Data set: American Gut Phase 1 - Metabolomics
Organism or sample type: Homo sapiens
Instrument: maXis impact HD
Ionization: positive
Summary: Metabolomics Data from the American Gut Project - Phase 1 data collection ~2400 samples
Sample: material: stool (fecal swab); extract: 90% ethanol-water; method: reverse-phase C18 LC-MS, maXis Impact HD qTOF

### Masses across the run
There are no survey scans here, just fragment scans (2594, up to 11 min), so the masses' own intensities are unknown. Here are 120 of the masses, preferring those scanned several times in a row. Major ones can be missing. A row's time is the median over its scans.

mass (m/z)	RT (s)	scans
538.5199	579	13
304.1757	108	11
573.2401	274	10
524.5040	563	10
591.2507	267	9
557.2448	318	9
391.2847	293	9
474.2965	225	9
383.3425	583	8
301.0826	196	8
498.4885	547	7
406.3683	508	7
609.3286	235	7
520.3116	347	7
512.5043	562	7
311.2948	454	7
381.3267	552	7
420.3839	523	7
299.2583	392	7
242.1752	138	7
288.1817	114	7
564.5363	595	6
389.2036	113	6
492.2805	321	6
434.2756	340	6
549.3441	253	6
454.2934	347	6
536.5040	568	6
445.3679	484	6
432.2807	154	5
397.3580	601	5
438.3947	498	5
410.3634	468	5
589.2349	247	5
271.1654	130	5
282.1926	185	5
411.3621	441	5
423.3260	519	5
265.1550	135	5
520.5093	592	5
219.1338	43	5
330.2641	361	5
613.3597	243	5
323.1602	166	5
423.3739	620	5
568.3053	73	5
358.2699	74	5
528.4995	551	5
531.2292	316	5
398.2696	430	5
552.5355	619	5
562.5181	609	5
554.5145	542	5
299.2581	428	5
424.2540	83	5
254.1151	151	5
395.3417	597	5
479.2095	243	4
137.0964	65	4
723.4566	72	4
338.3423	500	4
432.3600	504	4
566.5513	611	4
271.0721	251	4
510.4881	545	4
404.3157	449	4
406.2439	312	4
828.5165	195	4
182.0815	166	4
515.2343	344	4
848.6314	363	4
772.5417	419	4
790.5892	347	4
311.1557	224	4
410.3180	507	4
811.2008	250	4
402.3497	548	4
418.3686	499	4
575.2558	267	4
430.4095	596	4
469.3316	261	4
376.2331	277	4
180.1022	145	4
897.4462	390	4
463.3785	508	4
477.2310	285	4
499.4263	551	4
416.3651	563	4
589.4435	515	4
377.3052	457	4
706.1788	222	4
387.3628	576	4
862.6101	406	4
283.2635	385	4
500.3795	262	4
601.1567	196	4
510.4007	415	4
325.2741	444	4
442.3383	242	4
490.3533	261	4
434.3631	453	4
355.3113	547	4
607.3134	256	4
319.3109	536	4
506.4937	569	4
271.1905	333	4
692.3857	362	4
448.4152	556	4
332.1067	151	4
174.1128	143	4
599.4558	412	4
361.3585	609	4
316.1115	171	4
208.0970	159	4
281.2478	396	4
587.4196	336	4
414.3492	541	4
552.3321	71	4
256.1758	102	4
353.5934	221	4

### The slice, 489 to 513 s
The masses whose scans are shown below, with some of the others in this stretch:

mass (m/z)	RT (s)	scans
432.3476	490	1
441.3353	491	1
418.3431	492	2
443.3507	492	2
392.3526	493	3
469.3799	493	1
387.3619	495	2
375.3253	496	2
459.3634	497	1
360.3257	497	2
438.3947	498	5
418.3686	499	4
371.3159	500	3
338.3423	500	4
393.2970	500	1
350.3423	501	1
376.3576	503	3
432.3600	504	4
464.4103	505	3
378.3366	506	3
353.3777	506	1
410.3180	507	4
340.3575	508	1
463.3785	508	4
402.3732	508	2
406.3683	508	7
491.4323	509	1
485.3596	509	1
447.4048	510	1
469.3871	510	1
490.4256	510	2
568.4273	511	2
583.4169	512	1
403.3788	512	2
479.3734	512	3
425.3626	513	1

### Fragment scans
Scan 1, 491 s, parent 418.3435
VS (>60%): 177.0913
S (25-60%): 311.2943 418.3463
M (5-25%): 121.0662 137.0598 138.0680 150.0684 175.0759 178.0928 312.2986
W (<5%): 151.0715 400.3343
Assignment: Tentative formulas, best first: C25H44N3O2+ 0.48.

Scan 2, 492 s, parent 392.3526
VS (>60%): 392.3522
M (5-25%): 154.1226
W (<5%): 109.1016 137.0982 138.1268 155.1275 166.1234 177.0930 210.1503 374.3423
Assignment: Ion formula C25H46NO2+; adduct and structure open. Confidence 1.00.
Peaks: 154.1226 = C9H16NO+; 166.1234 = C10H16NO+; 374.3423 = C25H44NO+ (loss of H2O); 392.3522 = C25H46NO2+ (precursor)

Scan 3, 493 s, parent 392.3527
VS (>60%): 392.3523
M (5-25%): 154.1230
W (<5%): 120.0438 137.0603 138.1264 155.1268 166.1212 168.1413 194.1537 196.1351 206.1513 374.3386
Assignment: Ion formula C25H46NO2+; adduct and structure open. A better scan would help confirm this. Confidence 0.90.
Peaks: 154.1230 = C9H16NO+; 392.3523 = C25H46NO2+ (precursor)

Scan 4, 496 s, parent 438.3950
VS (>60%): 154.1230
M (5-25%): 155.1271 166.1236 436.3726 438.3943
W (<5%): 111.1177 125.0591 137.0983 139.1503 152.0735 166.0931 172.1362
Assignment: Ion formula C27H52NO3+; adduct and structure open. Confidence 0.98.
Peaks: 111.1177 = C8H15+; 154.1230 = C9H16NO+; 166.1236 = C10H16NO+; 438.3943 = C27H52NO3+ (precursor)
Chance of each structure: Cholestane-3,5,6-triol, CC(C)CCCC(C)C1CCC2C3CC(O)C4(O)CC(O)CCC4(C)C3CCC12C as [M+NH4]+: 0.07; (2,2,6,6-tetramethyl-3-oxopiperidin-4-yl) octadecanoate, CCCCCCCCCCCCCCCCCC(=O)OC1CC(C)(C)NC(C)(C)C1=O as [M+H]+: 0.05; something else: 0.88

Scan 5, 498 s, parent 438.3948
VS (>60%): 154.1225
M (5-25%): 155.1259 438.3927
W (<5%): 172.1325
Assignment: C27H52NO3+; most likely C27H51NO3 as [M+H]+. No structure assigned. Confidence 1.00. Likely class: Carboxylic acids and derivatives.
Peaks: 154.1225 = C9H16NO+; 438.3927 = C27H52NO3+ (precursor)
Chance of each structure for C27H51NO3 [M+H]+: CCCCCCCCCCCCCCCCCC(=O)NCC1(CC(=O)O)CCCCC1 (in silico): 0.23; something else: 0.77

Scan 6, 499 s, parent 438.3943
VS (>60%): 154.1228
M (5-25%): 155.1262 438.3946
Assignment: C27H52NO3+; most likely C27H51NO3 as [M+H]+. No structure assigned. Confidence 1.00. Likely class: Carboxylic acids and derivatives.
Peaks: 154.1228 = C9H16NO+; 438.3946 = C27H52NO3+ (precursor)
Chance of each structure for C27H51NO3 [M+H]+: CCCCCCCCCCCCCCCCCC(=O)NCC1(CC(=O)O)CCCCC1 (in silico): 0.23; something else: 0.77

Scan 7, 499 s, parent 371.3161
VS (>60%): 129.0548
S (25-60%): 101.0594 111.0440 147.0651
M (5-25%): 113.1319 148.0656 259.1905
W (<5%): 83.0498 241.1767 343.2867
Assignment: Formula C22H42O4, ion [M+H]+. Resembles Di(2-ethylhexyl) adipate (CCCCC(CC)COC(=O)CCCCC(=O)OCC(CC)CCCC) but not peak for peak; possibly an isomer. Compound class: Lipids and lipid-like molecules > Fatty Acyls.
Peaks: 83.0498 = C5H7O+; 101.0594 = C5H9O2+; 111.0440 = C6H7O2+; 129.0548 = C6H9O3+; 147.0651 = C6H11O4+; 259.1905 = C14H27O4+

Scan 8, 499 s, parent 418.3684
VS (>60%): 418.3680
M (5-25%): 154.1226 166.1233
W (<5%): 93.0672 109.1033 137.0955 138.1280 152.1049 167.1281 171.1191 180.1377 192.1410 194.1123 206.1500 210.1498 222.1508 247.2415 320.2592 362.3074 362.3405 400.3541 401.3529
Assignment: Ion formula C27H48NO2+; adduct and structure open. Confidence 0.99.
Peaks: 137.0955 = C9H13O+; 138.1280 = C9H16N+; 154.1226 = C9H16NO+; 166.1233 = C10H16NO+; 180.1377 = C11H18NO+; 210.1498 = C12H20NO2+; 247.2415 = C18H31+; 320.2592 = C20H34NO2+ (loss of C7H14); 418.3680 = C27H48NO2+ (precursor)

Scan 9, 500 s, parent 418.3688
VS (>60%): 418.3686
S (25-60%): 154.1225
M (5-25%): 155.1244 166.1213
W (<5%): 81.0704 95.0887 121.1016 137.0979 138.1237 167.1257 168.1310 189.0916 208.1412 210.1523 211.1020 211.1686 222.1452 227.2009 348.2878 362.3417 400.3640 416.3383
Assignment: Ion formula C27H48NO2+; adduct and structure open. Confidence 0.98.
Peaks: 81.0704 = C6H9+; 121.1016 = C9H13+; 154.1225 = C9H16NO+; 189.0916 = C12H13O2+; 211.1686 = C13H23O2+; 362.3417 = C24H44NO+ (loss of C3H4O); 418.3686 = C27H48NO2+ (precursor)

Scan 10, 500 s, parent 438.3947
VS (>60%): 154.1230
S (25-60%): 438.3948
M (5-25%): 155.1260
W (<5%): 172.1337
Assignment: C27H52NO3+; most likely C27H51NO3 as [M+H]+. No structure assigned. Confidence 1.00. Likely class: Carboxylic acids and derivatives.
Peaks: 154.1230 = C9H16NO+; 438.3948 = C27H52NO3+ (precursor)
Chance of each structure for C27H51NO3 [M+H]+: CCCCCCCCCCCCCCCCCC(=O)NCC1(CC(=O)O)CCCCC1 (in silico): 0.23; something else: 0.77

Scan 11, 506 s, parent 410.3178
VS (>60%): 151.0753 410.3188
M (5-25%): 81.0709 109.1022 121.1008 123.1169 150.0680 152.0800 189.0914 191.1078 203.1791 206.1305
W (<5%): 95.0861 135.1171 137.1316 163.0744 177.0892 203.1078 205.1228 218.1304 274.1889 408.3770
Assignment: Fragments with one fitting formula: 135.1171 C10H15+, 123.1169 C9H15+, 121.1008 C9H13+, 95.0861 C7H11+.

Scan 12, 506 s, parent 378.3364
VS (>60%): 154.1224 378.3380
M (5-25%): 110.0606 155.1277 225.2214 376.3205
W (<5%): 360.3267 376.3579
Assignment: C24H44NO2+; most likely C24H43NO2 as [M+H]+. No structure assigned. Confidence 0.73.
Peaks: 110.0606 = C6H8NO+; 154.1224 = C9H16NO+; 225.2214 = C15H29O+; 360.3267 = C24H42NO+ (loss of H2O); 378.3380 = C24H44NO2+ (precursor)

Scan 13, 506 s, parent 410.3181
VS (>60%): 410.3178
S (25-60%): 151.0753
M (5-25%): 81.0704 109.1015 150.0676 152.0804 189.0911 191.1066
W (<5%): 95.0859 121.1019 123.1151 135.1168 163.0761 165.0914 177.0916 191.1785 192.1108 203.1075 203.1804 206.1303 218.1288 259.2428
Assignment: The ion is best explained as C28H42O2+.
Peaks: 81.0704 = C6H9+; 95.0859 = C7H11+; 109.1015 = C8H13+; 121.1019 = C9H13+; 135.1168 = C10H15+; 150.0676 = C9H10O2+•; 151.0753 = C9H11O2+; 163.0761 = C10H11O2+; 165.0914 = C10H13O2+; 177.0916 = C11H13O2+; 189.0911 = C12H13O2+; 191.1066 = C12H15O2+; 203.1075 = C13H15O2+; 203.1804 = C15H23+; 206.1303 = C13H18O2+•; 259.2428 = C19H31+; 410.3178 = C28H42O2+ (precursor)

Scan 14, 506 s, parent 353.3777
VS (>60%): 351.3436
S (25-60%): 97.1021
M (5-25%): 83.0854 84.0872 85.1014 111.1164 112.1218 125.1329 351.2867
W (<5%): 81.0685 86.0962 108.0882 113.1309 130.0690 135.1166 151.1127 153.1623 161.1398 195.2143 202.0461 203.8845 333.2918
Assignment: Best ion formula, uncertain: C24H49O+. A better scan would help confirm this. Much of the strong signal is not assigned to this ion.

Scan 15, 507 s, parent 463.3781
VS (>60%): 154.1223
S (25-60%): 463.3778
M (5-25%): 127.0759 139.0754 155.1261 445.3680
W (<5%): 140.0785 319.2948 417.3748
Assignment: Best ion formula, uncertain: C29H51O4+. A better scan would help confirm this. Much of the strong signal is not assigned to this ion.

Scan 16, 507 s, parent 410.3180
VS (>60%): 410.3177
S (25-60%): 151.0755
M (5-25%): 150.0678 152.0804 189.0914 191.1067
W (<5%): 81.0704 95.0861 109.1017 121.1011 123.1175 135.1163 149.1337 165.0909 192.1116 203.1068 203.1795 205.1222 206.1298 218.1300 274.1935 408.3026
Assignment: Formula only (level 4): ion C28H42O2+; adduct uncertain.
Peaks: 81.0704 = C6H9+; 95.0861 = C7H11+; 109.1017 = C8H13+; 121.1011 = C9H13+; 123.1175 = C9H15+; 135.1163 = C10H15+; 149.1337 = C11H17+; 150.0678 = C9H10O2+•; 151.0755 = C9H11O2+; 165.0909 = C10H13O2+; 189.0914 = C12H13O2+; 191.1067 = C12H15O2+; 203.1068 = C13H15O2+; 203.1795 = C15H23+; 205.1222 = C13H17O2+; 206.1298 = C13H18O2+•; 410.3177 = C28H42O2+ (precursor)

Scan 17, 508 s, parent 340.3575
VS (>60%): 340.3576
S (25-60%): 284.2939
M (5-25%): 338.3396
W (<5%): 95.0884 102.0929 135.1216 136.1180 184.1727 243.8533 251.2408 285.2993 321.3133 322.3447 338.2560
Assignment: Best ion formula, uncertain: C22H46NO+. A better scan would help confirm this.

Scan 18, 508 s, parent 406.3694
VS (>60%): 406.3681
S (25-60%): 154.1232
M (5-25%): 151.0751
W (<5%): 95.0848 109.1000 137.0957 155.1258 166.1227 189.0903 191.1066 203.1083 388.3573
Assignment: Ion formula C26H48NO2+; adduct and structure open. Confidence 0.99.
Peaks: 137.0957 = C9H13O+; 151.0751 = C9H11O2+; 154.1232 = C9H16NO+; 166.1227 = C10H16NO+; 191.1066 = C12H15O2+; 388.3573 = C26H46NO+ (loss of H2O); 406.3681 = C26H48NO2+ (precursor)

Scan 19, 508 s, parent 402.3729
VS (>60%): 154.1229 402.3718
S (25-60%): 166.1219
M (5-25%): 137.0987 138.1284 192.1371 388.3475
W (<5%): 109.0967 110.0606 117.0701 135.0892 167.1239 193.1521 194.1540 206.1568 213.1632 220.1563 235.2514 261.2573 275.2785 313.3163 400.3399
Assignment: Best ion formula, uncertain: C27H48NO+. Confidence 0.90.
Peaks: 117.0701 = C9H9+; 138.1284 = C9H16N+; 154.1229 = C9H16NO+; 166.1219 = C10H16NO+; 402.3718 = C27H48NO+ (precursor)
Chance of each structure for C27H47NO [M+H]+: CC(C)CCCC(C)C1CCC2C3C(C)CC4NC(=O)CCC4(C)C3CCC12C: 0.12; CC(C)CCCCC1CC(C)C2C3CCC4N(C)C(=O)CCC4(C)C3CCC12C: 0.06; something else: 0.82

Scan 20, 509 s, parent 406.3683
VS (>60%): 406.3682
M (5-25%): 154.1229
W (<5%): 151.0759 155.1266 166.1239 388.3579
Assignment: Ion formula C26H48NO2+; adduct and structure open. Confidence 0.99.
Peaks: 151.0759 = C9H11O2+; 154.1229 = C9H16NO+; 388.3579 = C26H46NO+ (loss of H2O); 406.3682 = C26H48NO2+ (precursor)

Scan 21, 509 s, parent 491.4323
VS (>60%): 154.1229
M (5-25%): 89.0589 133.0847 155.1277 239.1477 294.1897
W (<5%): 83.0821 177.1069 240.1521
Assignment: Best ion formula, uncertain: C28H59O6+. A better scan would help confirm this. Much of the strong signal is not assigned to this ion.

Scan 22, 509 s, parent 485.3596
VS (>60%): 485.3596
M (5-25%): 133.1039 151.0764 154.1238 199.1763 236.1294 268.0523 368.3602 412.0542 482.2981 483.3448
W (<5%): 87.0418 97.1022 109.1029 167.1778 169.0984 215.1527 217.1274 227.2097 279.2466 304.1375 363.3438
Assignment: Best ion formula, uncertain: C29H50NaO4+. Another ion of the same compound would help confirm this.

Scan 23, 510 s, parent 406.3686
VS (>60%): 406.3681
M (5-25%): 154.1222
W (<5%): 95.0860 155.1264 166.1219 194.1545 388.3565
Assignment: Ion formula C26H48NO2+; adduct and structure open. Confidence 0.99.
Peaks: 154.1222 = C9H16NO+; 166.1219 = C10H16NO+; 388.3565 = C26H46NO+ (loss of H2O); 406.3681 = C26H48NO2+ (precursor)

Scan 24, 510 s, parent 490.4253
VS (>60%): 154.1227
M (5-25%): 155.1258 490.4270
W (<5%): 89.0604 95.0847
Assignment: Ion formula C31H56NO3+; adduct and structure open. Confidence 0.91.
Peaks: 154.1227 = C9H16NO+; 490.4270 = C31H56NO3+ (precursor)

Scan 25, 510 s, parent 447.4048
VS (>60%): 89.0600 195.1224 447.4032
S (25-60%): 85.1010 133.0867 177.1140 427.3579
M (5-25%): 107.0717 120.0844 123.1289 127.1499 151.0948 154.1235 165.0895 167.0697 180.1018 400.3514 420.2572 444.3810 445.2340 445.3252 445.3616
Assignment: Best ion formula, uncertain: C26H55O5+. Confidence 0.62.
Peaks: 85.1010 = C6H13+; 195.1224 = C8H19O5+; 447.4032 = C26H55O5+ (precursor)
Chance of each structure for C26H54O5 [M+H]+: 2-[2-[2-(2-octadecoxyethoxy)ethoxy]ethoxy]ethanol, CCCCCCCCCCCCCCCCCCOCCOCCOCCOCCO: 0.38; something else: 0.62

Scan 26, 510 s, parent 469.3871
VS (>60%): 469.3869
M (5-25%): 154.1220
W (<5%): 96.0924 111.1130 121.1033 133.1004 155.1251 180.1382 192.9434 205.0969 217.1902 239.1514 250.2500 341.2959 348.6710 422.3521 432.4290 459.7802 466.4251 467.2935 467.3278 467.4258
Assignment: Ion formula C26H54NaO5+; adduct and structure open. Another ion of the same compound would help confirm this.

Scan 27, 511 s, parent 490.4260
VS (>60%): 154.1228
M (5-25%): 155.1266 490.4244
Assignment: Ion formula C31H56NO3+; adduct and structure open. Confidence 0.91.
Peaks: 154.1228 = C9H16NO+; 490.4244 = C31H56NO3+ (precursor)

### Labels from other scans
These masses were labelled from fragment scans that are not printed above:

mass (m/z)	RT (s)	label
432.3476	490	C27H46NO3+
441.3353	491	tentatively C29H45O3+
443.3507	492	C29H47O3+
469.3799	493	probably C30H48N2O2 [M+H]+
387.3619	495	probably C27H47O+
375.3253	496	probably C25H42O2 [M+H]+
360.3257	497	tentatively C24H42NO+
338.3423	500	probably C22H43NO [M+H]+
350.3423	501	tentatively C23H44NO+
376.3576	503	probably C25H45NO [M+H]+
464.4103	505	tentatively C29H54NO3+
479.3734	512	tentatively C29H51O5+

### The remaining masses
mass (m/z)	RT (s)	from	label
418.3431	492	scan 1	not assigned
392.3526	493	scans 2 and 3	C25H46NO2+
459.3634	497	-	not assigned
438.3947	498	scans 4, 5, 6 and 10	probably C27H51NO3 [M+H]+
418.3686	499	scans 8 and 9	C27H48NO2+
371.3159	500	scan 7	tentatively Di(2-ethylhexyl) adipate or an isomer, C22H42O4 [M+H]+, usually a lab contaminant
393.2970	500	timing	probably [M+Na]+ of the molecule that gives 371.3159 (tentatively Di(2-ethylhexyl) adipate or an isomer), usually a lab contaminant
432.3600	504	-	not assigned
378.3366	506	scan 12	probably C24H43NO2 [M+H]+
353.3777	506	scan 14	tentatively C24H49O+ (the spectrum may be mixed)
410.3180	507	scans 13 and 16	C28H42O2+
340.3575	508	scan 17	tentatively C22H46NO+
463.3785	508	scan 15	tentatively C29H51O4+ (the spectrum may be mixed)
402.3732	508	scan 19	tentatively C27H48NO+
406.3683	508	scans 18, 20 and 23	C26H48NO2+
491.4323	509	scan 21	tentatively C28H59O6+ (the spectrum may be mixed)
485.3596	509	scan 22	tentatively C29H50NaO4+
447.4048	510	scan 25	tentatively C26H55O5+
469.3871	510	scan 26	probably C26H54NaO5+
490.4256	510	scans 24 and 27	C31H56NO3+
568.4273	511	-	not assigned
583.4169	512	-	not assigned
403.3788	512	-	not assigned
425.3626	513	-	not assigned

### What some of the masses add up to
- At 500 s, 2 masses probably come from one molecule, tentatively Di(2-ethylhexyl) adipate or an isomer (C22H42O4), usually a lab contaminant: 371.3159 [M+H]+ and 393.2970 [M+Na]+.